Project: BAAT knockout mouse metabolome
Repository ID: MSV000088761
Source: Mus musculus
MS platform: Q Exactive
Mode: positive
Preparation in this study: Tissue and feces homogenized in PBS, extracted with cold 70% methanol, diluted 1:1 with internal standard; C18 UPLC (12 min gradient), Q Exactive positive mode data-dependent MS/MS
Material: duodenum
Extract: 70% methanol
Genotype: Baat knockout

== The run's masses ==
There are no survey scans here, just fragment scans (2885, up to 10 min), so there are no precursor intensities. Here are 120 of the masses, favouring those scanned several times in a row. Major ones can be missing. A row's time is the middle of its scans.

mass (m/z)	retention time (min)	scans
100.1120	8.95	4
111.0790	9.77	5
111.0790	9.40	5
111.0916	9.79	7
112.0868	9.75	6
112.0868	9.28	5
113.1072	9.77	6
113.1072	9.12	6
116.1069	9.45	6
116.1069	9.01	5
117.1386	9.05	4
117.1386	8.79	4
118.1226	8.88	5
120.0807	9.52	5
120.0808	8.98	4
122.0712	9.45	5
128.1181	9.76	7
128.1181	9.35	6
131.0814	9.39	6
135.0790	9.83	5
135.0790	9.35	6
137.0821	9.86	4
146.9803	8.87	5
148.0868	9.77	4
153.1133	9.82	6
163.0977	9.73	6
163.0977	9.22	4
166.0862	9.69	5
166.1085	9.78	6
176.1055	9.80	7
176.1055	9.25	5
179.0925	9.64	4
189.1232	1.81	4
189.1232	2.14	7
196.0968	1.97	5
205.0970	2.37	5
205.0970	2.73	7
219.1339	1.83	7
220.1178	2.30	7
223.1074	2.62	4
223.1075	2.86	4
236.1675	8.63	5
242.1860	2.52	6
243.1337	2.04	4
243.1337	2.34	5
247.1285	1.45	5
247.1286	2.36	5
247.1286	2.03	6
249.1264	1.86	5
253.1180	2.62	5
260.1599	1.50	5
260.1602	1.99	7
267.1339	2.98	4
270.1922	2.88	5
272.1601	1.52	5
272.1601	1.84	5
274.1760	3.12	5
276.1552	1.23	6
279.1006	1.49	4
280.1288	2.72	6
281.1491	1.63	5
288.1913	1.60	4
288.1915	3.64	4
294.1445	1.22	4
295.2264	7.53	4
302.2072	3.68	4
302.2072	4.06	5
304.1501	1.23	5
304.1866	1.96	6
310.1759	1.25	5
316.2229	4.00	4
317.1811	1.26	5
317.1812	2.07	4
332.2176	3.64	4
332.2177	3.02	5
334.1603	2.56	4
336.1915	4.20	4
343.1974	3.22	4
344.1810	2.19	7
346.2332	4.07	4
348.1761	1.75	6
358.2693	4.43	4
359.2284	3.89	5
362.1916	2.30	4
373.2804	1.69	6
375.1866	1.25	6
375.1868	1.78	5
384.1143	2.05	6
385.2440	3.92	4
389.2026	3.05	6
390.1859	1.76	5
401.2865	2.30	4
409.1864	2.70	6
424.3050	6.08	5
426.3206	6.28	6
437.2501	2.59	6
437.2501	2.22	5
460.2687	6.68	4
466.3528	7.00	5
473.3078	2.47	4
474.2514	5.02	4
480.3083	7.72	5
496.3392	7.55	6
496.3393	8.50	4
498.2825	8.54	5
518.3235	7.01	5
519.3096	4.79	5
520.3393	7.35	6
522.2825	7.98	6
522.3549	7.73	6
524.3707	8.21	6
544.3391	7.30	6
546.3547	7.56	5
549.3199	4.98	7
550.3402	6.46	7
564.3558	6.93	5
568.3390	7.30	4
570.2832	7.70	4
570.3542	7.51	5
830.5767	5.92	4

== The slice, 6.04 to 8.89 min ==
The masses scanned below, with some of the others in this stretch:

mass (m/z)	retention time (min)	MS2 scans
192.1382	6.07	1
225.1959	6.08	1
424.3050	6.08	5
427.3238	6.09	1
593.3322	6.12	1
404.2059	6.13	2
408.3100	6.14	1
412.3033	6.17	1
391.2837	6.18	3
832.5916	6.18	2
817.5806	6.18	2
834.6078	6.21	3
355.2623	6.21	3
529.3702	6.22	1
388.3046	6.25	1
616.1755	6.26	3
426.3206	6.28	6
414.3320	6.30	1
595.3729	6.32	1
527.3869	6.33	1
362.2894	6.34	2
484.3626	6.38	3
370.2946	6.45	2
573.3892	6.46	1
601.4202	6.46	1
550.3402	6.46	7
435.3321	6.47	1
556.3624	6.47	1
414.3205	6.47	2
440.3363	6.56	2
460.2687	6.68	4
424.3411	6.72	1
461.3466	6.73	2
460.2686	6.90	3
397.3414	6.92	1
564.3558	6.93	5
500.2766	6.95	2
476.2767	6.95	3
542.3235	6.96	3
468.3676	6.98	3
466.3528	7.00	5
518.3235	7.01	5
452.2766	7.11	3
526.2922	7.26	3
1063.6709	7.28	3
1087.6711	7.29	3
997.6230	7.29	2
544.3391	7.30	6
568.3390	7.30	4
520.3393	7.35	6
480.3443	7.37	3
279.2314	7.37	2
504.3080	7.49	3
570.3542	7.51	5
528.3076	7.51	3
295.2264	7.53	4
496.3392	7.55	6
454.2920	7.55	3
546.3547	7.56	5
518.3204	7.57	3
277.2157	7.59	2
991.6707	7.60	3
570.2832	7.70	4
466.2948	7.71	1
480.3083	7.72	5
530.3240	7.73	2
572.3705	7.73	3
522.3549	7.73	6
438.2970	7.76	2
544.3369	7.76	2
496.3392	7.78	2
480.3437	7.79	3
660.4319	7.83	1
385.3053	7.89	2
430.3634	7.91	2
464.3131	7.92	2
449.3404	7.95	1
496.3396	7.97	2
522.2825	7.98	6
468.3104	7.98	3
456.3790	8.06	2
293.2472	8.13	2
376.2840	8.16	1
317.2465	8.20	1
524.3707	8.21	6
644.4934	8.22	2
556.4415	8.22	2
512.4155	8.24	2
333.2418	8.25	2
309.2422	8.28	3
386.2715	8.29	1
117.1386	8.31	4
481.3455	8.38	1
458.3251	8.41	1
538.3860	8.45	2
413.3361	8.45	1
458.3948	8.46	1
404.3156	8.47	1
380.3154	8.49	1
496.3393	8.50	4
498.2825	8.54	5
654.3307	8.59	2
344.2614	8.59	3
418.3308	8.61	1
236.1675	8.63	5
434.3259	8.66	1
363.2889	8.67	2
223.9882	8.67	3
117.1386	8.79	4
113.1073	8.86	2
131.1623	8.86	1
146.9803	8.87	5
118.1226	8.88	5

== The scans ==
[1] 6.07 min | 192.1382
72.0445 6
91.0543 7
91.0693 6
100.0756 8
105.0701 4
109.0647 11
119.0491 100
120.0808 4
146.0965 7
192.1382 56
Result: [M+H]+, C12H17NO, CCN(CC)C(=O)c1cccc(C)c1, DEET [level 2].
Assigned peaks: 72.0445 = C3H6NO+ | 91.0543 = C7H7+ | 100.0756 = C5H10NO+ | 109.0647 = C7H9O+ | 119.0491 = C8H7O+ | 192.1382 = C12H18NO+ precursor

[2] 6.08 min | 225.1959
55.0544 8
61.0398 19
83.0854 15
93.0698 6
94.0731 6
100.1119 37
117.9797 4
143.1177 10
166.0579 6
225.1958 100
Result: Dicyclohexylurea, O=C(NC1CCCCC1)NC1CCCCC1; C13H24N2O, [M+H]+. No standard was run. Class: Organic carbonic acids and derivatives.
Ranked candidates for C13H24N2O [M+H]+: Dicyclohexylurea, O=C(NC1CCCCC1)NC1CCCCC1 (0.98) | none of these (0.02)
Assigned peaks: 55.0544 = C4H7+ | 83.0854 = C6H11+ | 93.0698 = C7H9+ | 100.1119 = C6H14N+ | 143.1177 = C7H15N2O+ | 225.1958 = C13H25N2O+ precursor

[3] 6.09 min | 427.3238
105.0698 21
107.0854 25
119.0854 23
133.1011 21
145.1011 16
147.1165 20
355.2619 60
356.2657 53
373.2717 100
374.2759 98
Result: Composition C24H44NO5+; not identified further. The selected precursor is its M+1 isotope peak.

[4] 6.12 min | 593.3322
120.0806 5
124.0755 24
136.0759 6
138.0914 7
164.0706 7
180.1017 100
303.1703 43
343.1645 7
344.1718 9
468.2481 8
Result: [M+H]+ of C33H44N4O6, probably Urobilinogen, CCC1=C(C)C(Cc2[nH]c(Cc3[nH]c(CC4NC(=O)C(C)=C4CC)c(C)c3CCC(=O)O)c(CCC(=O)O)c2C)NC1=O. Class: Tetrapyrroles and derivatives.
Ranked candidates for C33H44N4O6 [M+H]+: Urobilinogen, CCC1=C(C)C(Cc2[nH]c(Cc3[nH]c(CC4NC(=O)C(C)=C4CC)c(C)c3CCC(=O)O)c(CCC(=O)O)c2C)NC1=O (0.71) | CCC1=C(C)C(Cc2[nH]c(Cc3[nH]c(CC4NC(=O)C(CC)=C4C)c(C)c3CCC(=O)O)c(CCC(=O)O)c2C)NC1=O (0.06) | none of these (0.23)
Assigned peaks: 120.0806 = C8H10N+ | 124.0755 = C7H10NO+ | 136.0759 = C8H10NO+ | 138.0914 = C8H12NO+ | 164.0706 = C9H10NO2+ | 180.1017 = C10H14NO2+ | 303.1703 = C17H23N2O3+ | 343.1645 = C19H23N2O4+ | 468.2481 = C26H34N3O5+

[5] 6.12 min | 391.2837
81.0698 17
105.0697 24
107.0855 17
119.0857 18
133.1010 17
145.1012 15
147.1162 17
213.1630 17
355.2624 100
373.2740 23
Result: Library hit: cholic acid; C24H40O5; [M+H-H2O]+; CC(CCC(=O)O)C1CCC2C3C(O)CC4CC(O)CCC4(C)C3CC(O)C12C. Belongs to Steroids and steroid derivatives.
Assigned peaks: 81.0698 = C6H9+ | 105.0697 = C8H9+ | 107.0855 = C8H11+ | 119.0857 = C9H11+ | 133.1010 = C10H13+ | 145.1012 = C11H13+ | 147.1162 = C11H15+ | 213.1630 = C16H21+ | 355.2624 = C24H35O2+ | 373.2740 = C24H37O3+

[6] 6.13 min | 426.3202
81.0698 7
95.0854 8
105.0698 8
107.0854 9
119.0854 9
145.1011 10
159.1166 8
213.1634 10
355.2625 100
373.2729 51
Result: cholic acid, C24H40O5, [M+NH4]+, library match (level 2). SMILES CC(CCC(=O)O)C1CCC2C3C(O)CC4CC(O)CCC4(C)C3CC(O)C12C Stereochemistry is not determined.
Assigned peaks: 81.0698 = C6H9+ | 95.0854 = C7H11+ | 105.0698 = C8H9+ | 107.0854 = C8H11+ | 119.0854 = C9H11+ | 145.1011 = C11H13+ | 159.1166 = C12H15+ | 213.1634 = C16H21+ | 355.2625 = C24H35O2+ | 373.2729 = C24H37O3+

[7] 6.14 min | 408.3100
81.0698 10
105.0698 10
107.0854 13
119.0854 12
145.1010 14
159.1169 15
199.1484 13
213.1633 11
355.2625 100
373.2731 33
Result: Composition C24H42NO4+; not identified further. Class: Steroids and steroid derivatives.
Ranked candidates for C24H38O4 [M+NH4]+: Apocholic acid, CC(CCC(=O)O)C1CCC2=C3CCC4CC(O)CCC4(C)C3CC(O)C21C (0.37) | 7alpha-hydroxy-3-oxo-5beta-cholan-24-oate, CC(CCC(=O)O)C1CCC2C3C(O)CC4CC(=O)CCC4(C)C3CCC12C (0.07) | none of these (0.56)
Assigned peaks: 81.0698 = C6H9+ | 105.0698 = C8H9+ | 107.0854 = C8H11+ | 119.0854 = C9H11+ | 145.1010 = C11H13+ | 159.1169 = C12H15+ | 199.1484 = C15H19+ | 213.1633 = C16H21+ | 355.2625 = C24H35O2+ | 373.2731 = C24H37O3+

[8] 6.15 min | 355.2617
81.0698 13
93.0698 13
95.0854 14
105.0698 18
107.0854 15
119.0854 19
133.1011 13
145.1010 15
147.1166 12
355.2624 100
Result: Composition C24H35O2+; not identified further. Class: Steroids and steroid derivatives. Possibly formed in the source.
Assigned peaks: 81.0698 = C6H9+ | 93.0698 = C7H9+ | 95.0854 = C7H11+ | 105.0698 = C8H9+ | 107.0854 = C8H11+ | 119.0854 = C9H11+ | 133.1011 = C10H13+ | 145.1010 = C11H13+ | 147.1166 = C11H15+ | 355.2624 = C24H35O2+ precursor

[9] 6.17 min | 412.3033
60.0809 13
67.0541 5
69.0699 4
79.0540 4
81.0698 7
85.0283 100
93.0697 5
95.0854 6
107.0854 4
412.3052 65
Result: Lipid: CAR 16:2;O (C23H41NO5, [M+H]+). The places of the oxygens and of any double bond are not determined.
Assigned peaks: 60.0809 = C3H10N+ | 67.0541 = C5H7+ | 79.0540 = C6H7+ | 81.0698 = C6H9+ | 85.0283 = C4H5O2+ | 93.0697 = C7H9+ | 95.0854 = C7H11+ | 107.0854 = C8H11+ | 412.3052 = C23H42NO5+ precursor

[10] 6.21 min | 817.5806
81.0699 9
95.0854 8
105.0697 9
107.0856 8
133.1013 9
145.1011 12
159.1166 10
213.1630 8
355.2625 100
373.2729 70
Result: Appears at about the same time as scan 5, and the two masses fit one molecule, C24H40O5, as [M+H-H2O]+ there and [2M+H]+ here. The ion is then C48H81O10+.
Assigned peaks: 81.0699 = C6H9+ | 95.0854 = C7H11+ | 105.0697 = C8H9+ | 107.0856 = C8H11+ | 133.1013 = C10H13+ | 145.1011 = C11H13+ | 159.1166 = C12H15+ | 213.1630 = C16H21+ | 355.2625 = C24H35O2+ | 373.2729 = C24H37O3+

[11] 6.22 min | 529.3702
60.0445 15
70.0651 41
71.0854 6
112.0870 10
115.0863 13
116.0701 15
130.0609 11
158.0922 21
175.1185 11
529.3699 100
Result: Composition C25H49N6O6+; not identified further.
Assigned peaks: 60.0445 = C2H6NO+ | 70.0651 = C4H8N+ | 71.0854 = C5H11+ | 112.0870 = C5H10N3+ | 115.0863 = C5H11N2O+ | 116.0701 = C5H10NO2+ | 130.0609 = C4H8N3O2+ | 158.0922 = C6H12N3O2+ | 175.1185 = C6H15N4O2+ | 529.3699 = C25H49N6O6+ precursor

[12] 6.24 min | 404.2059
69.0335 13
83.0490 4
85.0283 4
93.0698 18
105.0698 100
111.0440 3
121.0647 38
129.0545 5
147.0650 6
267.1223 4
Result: C22H30NO6+; most likely C22H26O6 as [M+NH4]+. No structure assigned.
Ranked candidates for C22H26O6 [M+NH4]+: Cc1ccc(C2OC3COC(c4ccc(C)cc4)OC3C(C(O)CO)O2)cc1 (0.47) | Cc1ccc(C2OCC(C(O)C(O)C3COC(c4ccc(C)cc4)O3)O2)cc1 (0.09) | Cc1ccccc1C1OC2COC(c3ccccc3C)OC2C(C(O)CO)O1 (0.04) | Cc1ccc(C2OCC(C3OC(c4ccc(C)cc4)OC3C(O)CO)O2)cc1 (0.03) | none of these (0.37)
Assigned peaks: 69.0335 = C4H5O+ | 83.0490 = C5H7O+ | 85.0283 = C4H5O2+ | 93.0698 = C7H9+ | 105.0698 = C8H9+ | 121.0647 = C8H9O+ | 129.0545 = C6H9O3+ | 147.0650 = C6H11O4+ | 267.1223 = C14H19O5+

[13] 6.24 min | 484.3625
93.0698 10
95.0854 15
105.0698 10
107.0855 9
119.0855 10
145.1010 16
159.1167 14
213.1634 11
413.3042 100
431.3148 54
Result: Composition C27H50NO6+; not identified further. Class: Steroids and steroid derivatives.
Assigned peaks: 93.0698 = C7H9+ | 95.0854 = C7H11+ | 105.0698 = C8H9+ | 107.0855 = C8H11+ | 119.0855 = C9H11+ | 145.1010 = C11H13+ | 159.1167 = C12H15+ | 213.1634 = C16H21+ | 413.3042 = C27H41O3+ | 431.3148 = C27H43O4+

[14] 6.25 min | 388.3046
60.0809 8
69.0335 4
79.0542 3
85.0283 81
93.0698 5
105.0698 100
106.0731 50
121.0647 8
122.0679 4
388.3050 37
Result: CAR 14:0;O, C21H41NO5, [M+H]+; acylcarnitine by its class-specific fragments.
Assigned peaks: 60.0809 = C3H10N+ | 69.0335 = C4H5O+ | 85.0283 = C4H5O2+ | 93.0698 = C7H9+ | 105.0698 = C8H9+ | 121.0647 = C8H9O+ | 388.3050 = C21H42NO5+ precursor

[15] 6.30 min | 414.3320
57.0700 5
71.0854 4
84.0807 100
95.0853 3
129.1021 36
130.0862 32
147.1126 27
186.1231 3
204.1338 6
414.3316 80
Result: C22H44N3O4+; most likely C22H43N3O4 as [M+H]+. No structure assigned. Class: Carboxylic acids and derivatives.
Ranked candidates for C22H43N3O4 [M+H]+: CCCCCCCCCCCCCC(=O)NCC(=O)NC(CCCCN)C(=O)O (in silico) (0.22) | none of these (0.78)
Assigned peaks: 57.0700 = C4H9+ | 84.0807 = C5H10N+ | 129.1021 = C6H13N2O+ | 130.0862 = C6H12NO2+ | 147.1126 = C6H15N2O2+ | 204.1338 = C8H18N3O3+ | 414.3316 = C22H44N3O4+ precursor

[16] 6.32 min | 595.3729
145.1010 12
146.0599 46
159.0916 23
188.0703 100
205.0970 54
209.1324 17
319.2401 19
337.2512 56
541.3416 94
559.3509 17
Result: Level 2: Trp-CA | C35H50N2O6 | [M+H]+ | CC(CCC(=O)NC(Cc1c[nH]c2ccccc12)C(=O)O)C1CCC2C3C(O)CC4CC(O)CCC4(C)C3CC(O)C12C.
Assigned peaks: 145.1010 = C11H13+ | 146.0599 = C9H8NO+ | 159.0916 = C10H11N2+ tryptophan immonium | 188.0703 = C11H10NO2+ | 205.0970 = C11H13N2O2+ | 209.1324 = C16H17+ | 337.2512 = C24H33O+ | 541.3416 = C35H45N2O3+

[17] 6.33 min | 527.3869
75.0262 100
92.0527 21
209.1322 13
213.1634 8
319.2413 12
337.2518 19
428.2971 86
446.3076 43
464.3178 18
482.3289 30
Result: Best ion formula, uncertain: C29H55N2O4S+.
Assigned peaks: 75.0262 = C3H7S+ | 92.0527 = C3H10NS+ | 213.1634 = C16H21+ | 319.2413 = C16H35N2O2S+ | 337.2518 = C16H37N2O3S+ | 428.2971 = C27H42NOS+ | 446.3076 = C27H44NO2S+ | 464.3178 = C27H46NO3S+ | 482.3289 = C27H48NO4S+

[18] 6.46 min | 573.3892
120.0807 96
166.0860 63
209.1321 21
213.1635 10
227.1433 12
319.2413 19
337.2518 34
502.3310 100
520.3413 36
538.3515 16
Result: C33H53N2O6+; most likely C33H49NO6 as [M+NH4]+. No structure assigned. Class: Steroids and steroid derivatives.
Ranked candidates for C33H49NO6 [M+NH4]+: Phe-CA, CC(CCC(=O)NC(Cc1ccccc1)C(=O)O)C1CCC2C3C(O)CC4CC(O)CCC4(C)C3CC(O)C12C (0.20) | Phe-gMCA, CC(CCC(=O)NC(Cc1ccccc1)C(=O)O)C1CCC2C3C(O)C(O)C4CC(O)CCC4(C)C3CCC12C (in silico) (0.16) | none of these (0.64)
Assigned peaks: 120.0807 = C8H10N+ | 166.0860 = C9H12NO2+ | 209.1321 = C16H17+ | 213.1635 = C16H21+ | 227.1433 = C16H19O+ | 319.2413 = C24H31+ | 337.2518 = C24H33O+ | 502.3310 = C33H44NO3+ | 520.3413 = C33H46NO4+ | 538.3515 = C33H48NO5+

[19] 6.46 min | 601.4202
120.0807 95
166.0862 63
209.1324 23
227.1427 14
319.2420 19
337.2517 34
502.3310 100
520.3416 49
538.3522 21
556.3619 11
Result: C35H57N2O6+; most likely C35H53NO6 as [M+NH4]+. No structure assigned. Class: Steroids and steroid derivatives.
Ranked candidates for C35H53NO6 [M+NH4]+: CCOC(=O)C(Cc1ccccc1)NC(=O)CCC(C)C1CCC2C3C(O)CC4CC(O)CCC4(C)C3CC(O)C12C (0.12) | none of these (0.88)
Assigned peaks: 120.0807 = C8H10N+ | 166.0862 = C9H12NO2+ | 209.1324 = C16H17+ | 227.1427 = C16H19O+ | 319.2420 = C24H31+ | 337.2517 = C24H33O+ | 502.3310 = C33H44NO3+ | 520.3416 = C33H46NO4+ | 538.3522 = C33H48NO5+ | 556.3619 = C33H50NO6+

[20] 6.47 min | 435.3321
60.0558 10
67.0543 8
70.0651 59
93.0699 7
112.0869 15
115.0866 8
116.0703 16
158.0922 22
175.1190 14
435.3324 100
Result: C24H43N4O3+; most likely C24H42N4O3 as [M+H]+. No structure assigned.
Assigned peaks: 67.0543 = C5H7+ | 70.0651 = C4H8N+ | 93.0699 = C7H9+ | 112.0869 = C5H10N3+ | 115.0866 = C5H11N2O+ | 116.0703 = C5H10NO2+ | 158.0922 = C6H12N3O2+ | 175.1190 = C6H15N4O2+ | 435.3324 = C24H43N4O3+ precursor

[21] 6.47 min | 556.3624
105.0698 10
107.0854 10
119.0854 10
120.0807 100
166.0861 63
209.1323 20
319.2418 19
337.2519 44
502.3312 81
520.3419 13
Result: Elutes with scan 18, and the two masses fit one molecule, C33H49NO6, as [M+NH4]+ there and [M+H]+ here. Phe-CA, C33H49NO6, [M+H]+, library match (level 2). SMILES C12CC(O)CCC1(C)C1CC(O)C3(C)C(C(C)CCC(=O)NC(Cc4ccccc4)C(=O)O)CCC3C1C(O)C2.
Assigned peaks: 105.0698 = C8H9+ | 107.0854 = C8H11+ | 119.0854 = C9H11+ | 120.0807 = C8H10N+ phenylalanine immonium | 166.0861 = C9H12NO2+ | 209.1323 = C16H17+ | 319.2418 = C24H31+ | 337.2519 = C24H33O+ | 502.3312 = C33H44NO3+ | 520.3419 = C33H46NO4+

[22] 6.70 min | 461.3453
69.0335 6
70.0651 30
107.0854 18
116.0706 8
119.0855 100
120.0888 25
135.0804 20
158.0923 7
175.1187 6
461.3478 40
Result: Fragments with one fitting formula: 158.0923 C6H12N3O2+, 135.0804 C9H11O+, 119.0855 C9H11+, 116.0706 C5H10NO2+, 107.0854 C8H11+, 70.0651 C4H8N+, 69.0335 C4H5O+. Often a marker: 70.0651 (proline immonium); isomers are possible.

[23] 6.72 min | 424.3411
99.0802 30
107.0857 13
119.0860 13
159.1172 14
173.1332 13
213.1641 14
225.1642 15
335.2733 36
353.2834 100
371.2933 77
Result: Level 3: related to the [M+NH4]+ ion of trihydroxycholestanoic acid, CC(CCCC(C)C1CCC2C3C(O)CC4CC(O)CCC4(C)C3CC(O)C12C)C(=O)O, with -C2H4O (-44.0262 Da). That gives C25H42O4 ([M+NH4]+). The link is tentative.
Assigned peaks: 107.0857 = C8H11+ | 119.0860 = C9H11+ | 159.1172 = C12H15+ | 173.1332 = C13H17+ | 213.1641 = C16H21+ | 225.1642 = C17H21+ | 335.2733 = C25H35+ | 353.2834 = C25H37O+ | 371.2933 = C25H39O2+

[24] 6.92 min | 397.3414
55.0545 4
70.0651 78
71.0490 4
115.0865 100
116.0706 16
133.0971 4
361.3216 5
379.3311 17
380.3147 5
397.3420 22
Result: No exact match. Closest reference: FA 16:1 amide of ornithine ([M+H]+ 369.3112), shifted by +28.0313 (+C2H4). Likely C23H44N2O3, observed as [M+H]+. Most simply C2H4 more (chain two carbons longer, or two methyls), position undetermined.
Assigned peaks: 55.0545 = C4H7+ | 70.0651 = C4H8N+ | 71.0490 = C4H7O+ | 115.0865 = C5H11N2O+ | 116.0706 = C5H10NO2+ | 133.0971 = C5H13N2O2+ | 361.3216 = C23H41N2O+ | 379.3311 = C23H43N2O2+ | 380.3147 = C23H42NO3+ | 397.3420 = C23H45N2O3+ precursor

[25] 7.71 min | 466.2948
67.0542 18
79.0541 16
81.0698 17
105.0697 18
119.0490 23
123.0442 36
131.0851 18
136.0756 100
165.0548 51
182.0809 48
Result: Tentative: FA 20:5 amide of tyrosine (C29H39NO4, [M+H]+).
Assigned peaks: 67.0542 = C5H7+ | 79.0541 = C6H7+ | 81.0698 = C6H9+ | 105.0697 = C8H9+ | 119.0490 = C8H7O+ | 123.0442 = C7H7O2+ | 131.0851 = C10H11+ | 136.0756 = C8H10NO+ | 165.0548 = C9H9O3+ | 182.0809 = C9H12NO3+

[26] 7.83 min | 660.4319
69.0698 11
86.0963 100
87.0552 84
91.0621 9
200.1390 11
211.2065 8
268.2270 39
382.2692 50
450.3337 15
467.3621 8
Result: C35H58N5O7+; most likely C35H57N5O7 as [M+H]+. No structure assigned.
Ranked candidates for C35H57N5O7 [M+H]+: CCCCCCCCCCCCCC(=O)NCC(=O)NC(CC(N)=O)C(=O)NC(C(=O)NC(Cc1ccccc1)C(=O)O)C(C)CC (in silico) (0.17) | none of these (0.83)
Assigned peaks: 69.0698 = C5H9+ | 86.0963 = C5H12N+ | 87.0552 = C3H7N2O+ | 200.1390 = C9H18N3O2+ | 268.2270 = C16H30NO2+ | 382.2692 = C20H36N3O4+ | 467.3621 = C30H47N2O2+

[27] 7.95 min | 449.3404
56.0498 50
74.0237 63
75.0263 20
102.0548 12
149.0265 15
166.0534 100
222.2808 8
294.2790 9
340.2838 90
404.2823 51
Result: Ranked ion formulas (unconfirmed): C23H49N2O4S+, score 0.11. Losses from the precursor: C2H7N to 404.2823. Fragments with one fitting formula: 102.0548 C4H8NO2+, 74.0237 C2H4NO2+, 56.0498 C3H6N+.

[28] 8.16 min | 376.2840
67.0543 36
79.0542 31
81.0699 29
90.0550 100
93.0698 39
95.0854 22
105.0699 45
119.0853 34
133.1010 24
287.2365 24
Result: A weak lead: FA 20:4 amide of alanine, C23H37NO3, [M+H]+.
Assigned peaks: 67.0543 = C5H7+ | 79.0542 = C6H7+ | 81.0699 = C6H9+ | 90.0550 = C3H8NO2+ | 93.0698 = C7H9+ | 95.0854 = C7H11+ | 105.0699 = C8H9+ | 119.0853 = C9H11+ | 133.1010 = C10H13+ | 287.2365 = C20H31O+

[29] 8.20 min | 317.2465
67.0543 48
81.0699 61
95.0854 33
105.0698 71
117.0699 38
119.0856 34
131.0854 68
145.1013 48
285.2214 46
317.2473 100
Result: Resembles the [M+H-H2O]+ spectrum of FA 20:4;O (m/z 303.2319); the precursor differs by +CH2. That gives C21H33O2+. Reads as one more CH2 (methylated form or homolog). Treat the relationship as a lead only.
Assigned peaks: 67.0543 = C5H7+ | 81.0699 = C6H9+ | 95.0854 = C7H11+ | 105.0698 = C8H9+ | 117.0699 = C9H9+ | 119.0856 = C9H11+ | 131.0854 = C10H11+ | 145.1013 = C11H13+ | 285.2214 = C20H29O+ | 317.2473 = C21H33O2+ precursor

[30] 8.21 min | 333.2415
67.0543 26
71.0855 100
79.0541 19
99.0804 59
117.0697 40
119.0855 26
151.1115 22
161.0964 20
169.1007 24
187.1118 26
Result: Composition C21H33O3+; not identified further.
Assigned peaks: 67.0543 = C5H7+ | 71.0855 = C5H11+ | 79.0541 = C6H7+ | 99.0804 = C6H11O+ | 117.0697 = C9H9+ | 119.0855 = C9H11+ | 151.1115 = C10H15O+ | 161.0964 = C11H13O+ | 169.1007 = C13H13+ | 187.1118 = C13H15O+

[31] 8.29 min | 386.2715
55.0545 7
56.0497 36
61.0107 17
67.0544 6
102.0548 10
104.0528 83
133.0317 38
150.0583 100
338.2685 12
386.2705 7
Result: C21H40NO3S+; most likely C21H39NO3S as [M+H]+. No structure assigned.
Assigned peaks: 55.0545 = C4H7+ | 56.0497 = C3H6N+ | 61.0107 = C2H5S+ | 67.0544 = C5H7+ | 102.0548 = C4H8NO2+ | 104.0528 = C4H10NS+ | 133.0317 = C5H9O2S+ | 150.0583 = C5H12NO2S+ | 338.2685 = C20H36NO3+ | 386.2705 = C21H40NO3S+ precursor

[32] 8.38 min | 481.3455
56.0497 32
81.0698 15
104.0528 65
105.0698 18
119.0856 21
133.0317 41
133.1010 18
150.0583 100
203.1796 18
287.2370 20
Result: C27H49N2O3S+; most likely C27H45NO3S as [M+NH4]+. No structure assigned.
Assigned peaks: 56.0497 = C3H6N+ | 81.0698 = C6H9+ | 104.0528 = C4H10NS+ | 105.0698 = C8H9+ | 119.0856 = C9H11+ | 133.0317 = C5H9O2S+ | 133.1010 = C10H13+ | 150.0583 = C5H12NO2S+ | 203.1796 = C15H23+ | 287.2370 = C20H31O+

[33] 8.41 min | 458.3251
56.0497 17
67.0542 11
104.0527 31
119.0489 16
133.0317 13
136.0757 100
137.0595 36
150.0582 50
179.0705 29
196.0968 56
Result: C28H44NO4+; most likely C28H43NO4 as [M+H]+. No structure assigned. Class: Carboxylic acids and derivatives.
Ranked candidates for C28H43NO4 [M+H]+: CCCCCC=CCC=CCCCCCCCC(=O)NC(Cc1ccc(O)cc1)C(=O)OC (in silico) (0.06) | none of these (0.94)
Assigned peaks: 56.0497 = C3H6N+ | 67.0542 = C5H7+ | 119.0489 = C8H7O+ | 136.0757 = C8H10NO+ | 137.0595 = C8H9O2+ | 179.0705 = C10H11O3+ | 196.0968 = C10H14NO3+

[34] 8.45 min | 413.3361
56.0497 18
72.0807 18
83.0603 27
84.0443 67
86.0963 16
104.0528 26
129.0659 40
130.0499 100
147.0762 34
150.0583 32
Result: Composition C23H45N2O4+; not identified further. Class: Carboxylic acids and derivatives.
Assigned peaks: 56.0497 = C3H6N+ | 72.0807 = C4H10N+ | 83.0603 = C4H7N2+ | 84.0443 = C4H6NO+ | 86.0963 = C5H12N+ | 129.0659 = C5H9N2O2+ | 130.0499 = C5H8NO3+ | 147.0762 = C5H11N2O3+

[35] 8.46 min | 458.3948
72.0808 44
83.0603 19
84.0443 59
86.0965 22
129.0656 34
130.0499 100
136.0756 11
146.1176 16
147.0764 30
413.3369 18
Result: C25H52N3O4+; most likely C25H48N2O4 as [M+NH4]+. No structure assigned. Class: Carboxylic acids and derivatives.
Ranked candidates for C25H48N2O4 [M+NH4]+: 5-amino-2-(icosanoylamino)-5-oxopentanoic acid, CCCCCCCCCCCCCCCCCCCC(=O)NC(CCC(N)=O)C(=O)O (in silico) (0.20) | none of these (0.80)
Assigned peaks: 72.0808 = C4H10N+ | 83.0603 = C4H7N2+ | 84.0443 = C4H6NO+ | 86.0965 = C5H12N+ | 129.0656 = C5H9N2O2+ | 130.0499 = C5H8NO3+ | 136.0756 = C8H10NO+ | 146.1176 = C7H16NO2+ | 147.0764 = C5H11N2O3+ | 413.3369 = C23H45N2O4+

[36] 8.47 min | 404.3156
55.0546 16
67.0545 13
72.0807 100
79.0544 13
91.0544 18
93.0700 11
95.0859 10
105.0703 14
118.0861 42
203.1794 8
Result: C25H42NO3+; most likely C25H41NO3 as [M+H]+. No structure assigned. Class: Carboxylic acids and derivatives.
Assigned peaks: 55.0546 = C4H7+ | 67.0545 = C5H7+ | 72.0807 = C4H10N+ | 79.0544 = C6H7+ | 91.0544 = C7H7+ | 93.0700 = C7H9+ | 95.0859 = C7H11+ | 105.0703 = C8H9+ | 118.0861 = C5H12NO2+ | 203.1794 = C15H23+

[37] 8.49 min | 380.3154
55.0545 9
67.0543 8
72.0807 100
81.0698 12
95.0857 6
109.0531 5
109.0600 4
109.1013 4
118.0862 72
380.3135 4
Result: C23H42NO3+; most likely C23H41NO3 as [M+H]+. No structure assigned.
Assigned peaks: 55.0545 = C4H7+ | 67.0543 = C5H7+ | 72.0807 = C4H10N+ | 81.0698 = C6H9+ | 95.0857 = C7H11+ | 109.1013 = C8H13+ | 118.0862 = C5H12NO2+ | 380.3135 = C23H42NO3+ precursor

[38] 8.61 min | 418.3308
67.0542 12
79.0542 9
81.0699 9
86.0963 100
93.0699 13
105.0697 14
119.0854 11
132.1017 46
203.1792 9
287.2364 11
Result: C26H44NO3+; most likely C26H43NO3 as [M+H]+. No structure assigned. Class: Carboxylic acids and derivatives.
Assigned peaks: 67.0542 = C5H7+ | 79.0542 = C6H7+ | 81.0699 = C6H9+ | 86.0963 = C5H12N+ | 93.0699 = C7H9+ | 105.0697 = C8H9+ | 119.0854 = C9H11+ | 132.1017 = C6H14NO2+ | 203.1792 = C15H23+ | 287.2364 = C20H31O+

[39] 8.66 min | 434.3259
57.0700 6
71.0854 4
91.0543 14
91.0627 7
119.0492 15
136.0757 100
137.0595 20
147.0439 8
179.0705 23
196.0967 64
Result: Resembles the [M+H]+ spectrum of Tyr-C16:0 (CCCCCCCCCCCCCCCC(=O)NC(Cc1ccc(O)cc1)C(=O)O, m/z 420.3108); the precursor differs by +CH2. Likely C26H43NO4, observed as [M+H]+. Suggests one more CH2 (methylated form or homolog). The formula is firmer than the structure.
Assigned peaks: 57.0700 = C4H9+ | 71.0854 = C5H11+ | 91.0543 = C7H7+ | 119.0492 = C8H7O+ | 136.0757 = C8H10NO+ | 137.0595 = C8H9O2+ | 147.0439 = C9H7O2+ | 179.0705 = C10H11O3+ | 196.0967 = C10H14NO3+

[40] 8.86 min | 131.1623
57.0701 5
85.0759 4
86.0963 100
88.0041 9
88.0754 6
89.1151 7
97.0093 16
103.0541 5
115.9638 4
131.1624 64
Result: Best ion formula, uncertain: C8H20N+. The selected precursor is its M+1 isotope peak.

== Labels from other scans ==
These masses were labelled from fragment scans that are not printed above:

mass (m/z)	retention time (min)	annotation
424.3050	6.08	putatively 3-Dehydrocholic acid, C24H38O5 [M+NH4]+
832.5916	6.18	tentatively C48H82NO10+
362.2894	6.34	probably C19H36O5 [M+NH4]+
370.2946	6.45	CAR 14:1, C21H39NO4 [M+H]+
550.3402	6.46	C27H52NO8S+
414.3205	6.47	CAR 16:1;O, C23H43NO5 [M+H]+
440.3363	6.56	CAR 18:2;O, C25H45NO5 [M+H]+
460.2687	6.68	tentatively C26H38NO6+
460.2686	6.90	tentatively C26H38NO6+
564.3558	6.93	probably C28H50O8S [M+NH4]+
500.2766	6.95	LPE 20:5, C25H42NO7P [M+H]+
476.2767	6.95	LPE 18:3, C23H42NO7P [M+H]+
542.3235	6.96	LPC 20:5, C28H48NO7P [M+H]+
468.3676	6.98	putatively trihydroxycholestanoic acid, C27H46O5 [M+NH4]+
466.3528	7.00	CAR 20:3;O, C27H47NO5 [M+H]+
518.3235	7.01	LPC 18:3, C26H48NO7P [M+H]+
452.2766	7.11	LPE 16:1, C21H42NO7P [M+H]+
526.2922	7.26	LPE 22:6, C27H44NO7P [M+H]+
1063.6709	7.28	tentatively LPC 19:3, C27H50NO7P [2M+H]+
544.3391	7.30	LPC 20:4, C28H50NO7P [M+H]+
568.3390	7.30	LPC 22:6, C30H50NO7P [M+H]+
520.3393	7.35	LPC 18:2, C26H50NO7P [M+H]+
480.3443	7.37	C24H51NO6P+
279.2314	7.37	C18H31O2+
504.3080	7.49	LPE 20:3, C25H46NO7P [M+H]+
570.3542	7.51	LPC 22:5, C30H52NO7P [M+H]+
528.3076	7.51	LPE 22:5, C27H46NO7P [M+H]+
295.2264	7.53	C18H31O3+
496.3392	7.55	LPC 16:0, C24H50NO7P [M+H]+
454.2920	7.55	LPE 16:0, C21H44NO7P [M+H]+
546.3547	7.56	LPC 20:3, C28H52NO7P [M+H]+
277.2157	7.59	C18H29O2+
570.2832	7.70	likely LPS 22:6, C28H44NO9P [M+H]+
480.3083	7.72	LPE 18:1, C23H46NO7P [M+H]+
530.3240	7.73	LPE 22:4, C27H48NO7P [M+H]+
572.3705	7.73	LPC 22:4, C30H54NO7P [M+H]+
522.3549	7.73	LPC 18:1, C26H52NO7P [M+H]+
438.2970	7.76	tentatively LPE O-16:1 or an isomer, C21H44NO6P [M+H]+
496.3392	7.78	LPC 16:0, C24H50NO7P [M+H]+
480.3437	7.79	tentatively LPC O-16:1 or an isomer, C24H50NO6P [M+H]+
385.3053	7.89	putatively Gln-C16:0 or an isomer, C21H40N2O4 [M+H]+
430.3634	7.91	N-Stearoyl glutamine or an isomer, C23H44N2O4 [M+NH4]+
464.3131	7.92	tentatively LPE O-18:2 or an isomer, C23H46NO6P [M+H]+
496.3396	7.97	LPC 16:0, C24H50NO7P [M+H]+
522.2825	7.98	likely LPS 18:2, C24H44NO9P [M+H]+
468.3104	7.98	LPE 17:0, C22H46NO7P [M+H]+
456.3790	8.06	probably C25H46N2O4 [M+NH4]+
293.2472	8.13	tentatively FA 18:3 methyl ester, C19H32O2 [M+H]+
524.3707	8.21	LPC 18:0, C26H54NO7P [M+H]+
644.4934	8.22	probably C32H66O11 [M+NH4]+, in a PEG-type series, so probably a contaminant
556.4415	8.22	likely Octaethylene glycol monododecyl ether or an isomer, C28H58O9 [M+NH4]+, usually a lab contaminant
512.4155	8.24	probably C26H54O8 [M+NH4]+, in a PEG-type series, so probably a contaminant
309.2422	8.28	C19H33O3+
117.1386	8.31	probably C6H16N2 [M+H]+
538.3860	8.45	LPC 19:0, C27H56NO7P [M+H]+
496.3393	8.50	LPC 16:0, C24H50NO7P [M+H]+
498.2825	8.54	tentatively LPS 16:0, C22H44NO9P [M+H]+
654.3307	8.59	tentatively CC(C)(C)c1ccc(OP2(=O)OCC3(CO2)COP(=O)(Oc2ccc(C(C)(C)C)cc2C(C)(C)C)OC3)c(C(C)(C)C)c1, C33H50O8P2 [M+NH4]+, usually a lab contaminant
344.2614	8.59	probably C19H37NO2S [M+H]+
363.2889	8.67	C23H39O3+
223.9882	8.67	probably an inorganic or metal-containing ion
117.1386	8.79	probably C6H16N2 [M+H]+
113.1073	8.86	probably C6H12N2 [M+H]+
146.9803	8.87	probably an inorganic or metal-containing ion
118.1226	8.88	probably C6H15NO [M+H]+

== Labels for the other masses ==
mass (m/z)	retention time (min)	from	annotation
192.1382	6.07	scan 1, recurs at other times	putatively DEET, C12H17NO [M+H]+ (perhaps background, or a peak's tail)
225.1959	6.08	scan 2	Dicyclohexylurea, C13H24N2O [M+H]+, usually a lab contaminant
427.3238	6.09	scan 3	perhaps an isotope peak of C24H44NO5+
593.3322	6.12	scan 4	likely Urobilinogen, C33H44N4O6 [M+H]+
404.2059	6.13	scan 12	probably C22H26O6 [M+NH4]+
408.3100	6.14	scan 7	C24H42NO4+
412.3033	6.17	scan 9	CAR 16:2;O, C23H41NO5 [M+H]+
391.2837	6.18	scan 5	putatively cholic acid, C24H40O5 [M+H-H2O]+
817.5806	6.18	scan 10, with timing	probably [2M+H]+ of the molecule that gives 391.2837 (putatively cholic acid)
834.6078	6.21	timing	probably [2M+NH4]+ of the molecule that gives 426.3206 (putatively cholic acid)
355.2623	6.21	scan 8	C24H35O2+
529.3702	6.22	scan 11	C25H49N6O6+
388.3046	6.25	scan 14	CAR 14:0;O, C21H41NO5 [M+H]+
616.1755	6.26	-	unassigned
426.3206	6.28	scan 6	putatively cholic acid, C24H40O5 [M+NH4]+
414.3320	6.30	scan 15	probably C22H43N3O4 [M+H]+
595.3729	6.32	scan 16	putatively Trp-CA, C35H50N2O6 [M+H]+
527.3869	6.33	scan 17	tentatively C29H55N2O4S+
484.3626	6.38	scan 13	C27H50NO6+
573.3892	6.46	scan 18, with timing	probably [M+NH4]+ of the molecule that gives 556.3624 (putatively Phe-CA)
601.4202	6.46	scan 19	probably C35H53NO6 [M+NH4]+
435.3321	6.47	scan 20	probably C24H42N4O3 [M+H]+
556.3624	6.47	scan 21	putatively Phe-CA, C33H49NO6 [M+H]+
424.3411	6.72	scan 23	probably C25H42O4 [M+NH4]+
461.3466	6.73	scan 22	unassigned
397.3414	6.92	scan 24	probably C23H44N2O3 [M+H]+
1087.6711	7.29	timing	probably [2M+H]+ of the molecule that gives 544.3391 (LPC 20:4)
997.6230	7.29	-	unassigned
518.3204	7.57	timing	probably [M+Na]+ of the molecule that gives 496.3392 (LPC 16:0)
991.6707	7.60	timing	probably [2M+H]+ of the molecule that gives 496.3392 (LPC 16:0)
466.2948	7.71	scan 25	tentatively FA 20:5 amide of tyrosine or an isomer, C29H39NO4 [M+H]+
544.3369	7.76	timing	probably [M+Na]+ of the molecule that gives 522.3549 (LPC 18:1)
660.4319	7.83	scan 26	probably C35H57N5O7 [M+H]+
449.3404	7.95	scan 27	unassigned
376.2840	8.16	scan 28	tentatively FA 20:4 amide of alanine, C23H37NO3 [M+H]+
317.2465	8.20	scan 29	C21H33O2+
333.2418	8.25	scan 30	C21H33O3+
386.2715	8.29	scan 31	probably C21H39NO3S [M+H]+
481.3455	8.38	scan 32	probably C27H45NO3S [M+NH4]+
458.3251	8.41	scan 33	probably C28H43NO4 [M+H]+
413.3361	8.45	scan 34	C23H45N2O4+
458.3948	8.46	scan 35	probably C25H48N2O4 [M+NH4]+
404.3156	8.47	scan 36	probably C25H41NO3 [M+H]+
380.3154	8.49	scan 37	probably C23H41NO3 [M+H]+
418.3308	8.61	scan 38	probably C26H43NO3 [M+H]+
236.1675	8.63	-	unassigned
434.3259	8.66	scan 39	probably C26H43NO4 [M+H]+
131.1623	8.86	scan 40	perhaps an isotope peak of C8H20N+

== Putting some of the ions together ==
- At 6.18 min, 2 masses probably come from one molecule, putatively cholic acid (C24H40O5): 391.2837 [M+H-H2O]+ and 817.5806 [2M+H]+.
- At 6.28 min, 2 masses probably come from one molecule, putatively cholic acid (C24H40O5): 426.3206 [M+NH4]+ and 834.6078 [2M+NH4]+.
- At 6.47 min, 2 masses probably come from one molecule, putatively Phe-CA (C33H49NO6): 556.3624 [M+H]+ and 573.3892 [M+NH4]+.
- At 7.30 min, 2 masses probably come from one molecule, LPC 20:4 (C28H50NO7P): 544.3391 [M+H]+ and 1087.6711 [2M+H]+.
- At 7.55 min, 3 masses probably come from one molecule, LPC 16:0 (C24H50NO7P): 496.3392 [M+H]+, 518.3204 [M+Na]+ and 991.6707 [2M+H]+.
- At 7.73 min, 2 masses probably come from one molecule, LPC 18:1 (C26H52NO7P): 522.3549 [M+H]+ and 544.3369 [M+Na]+.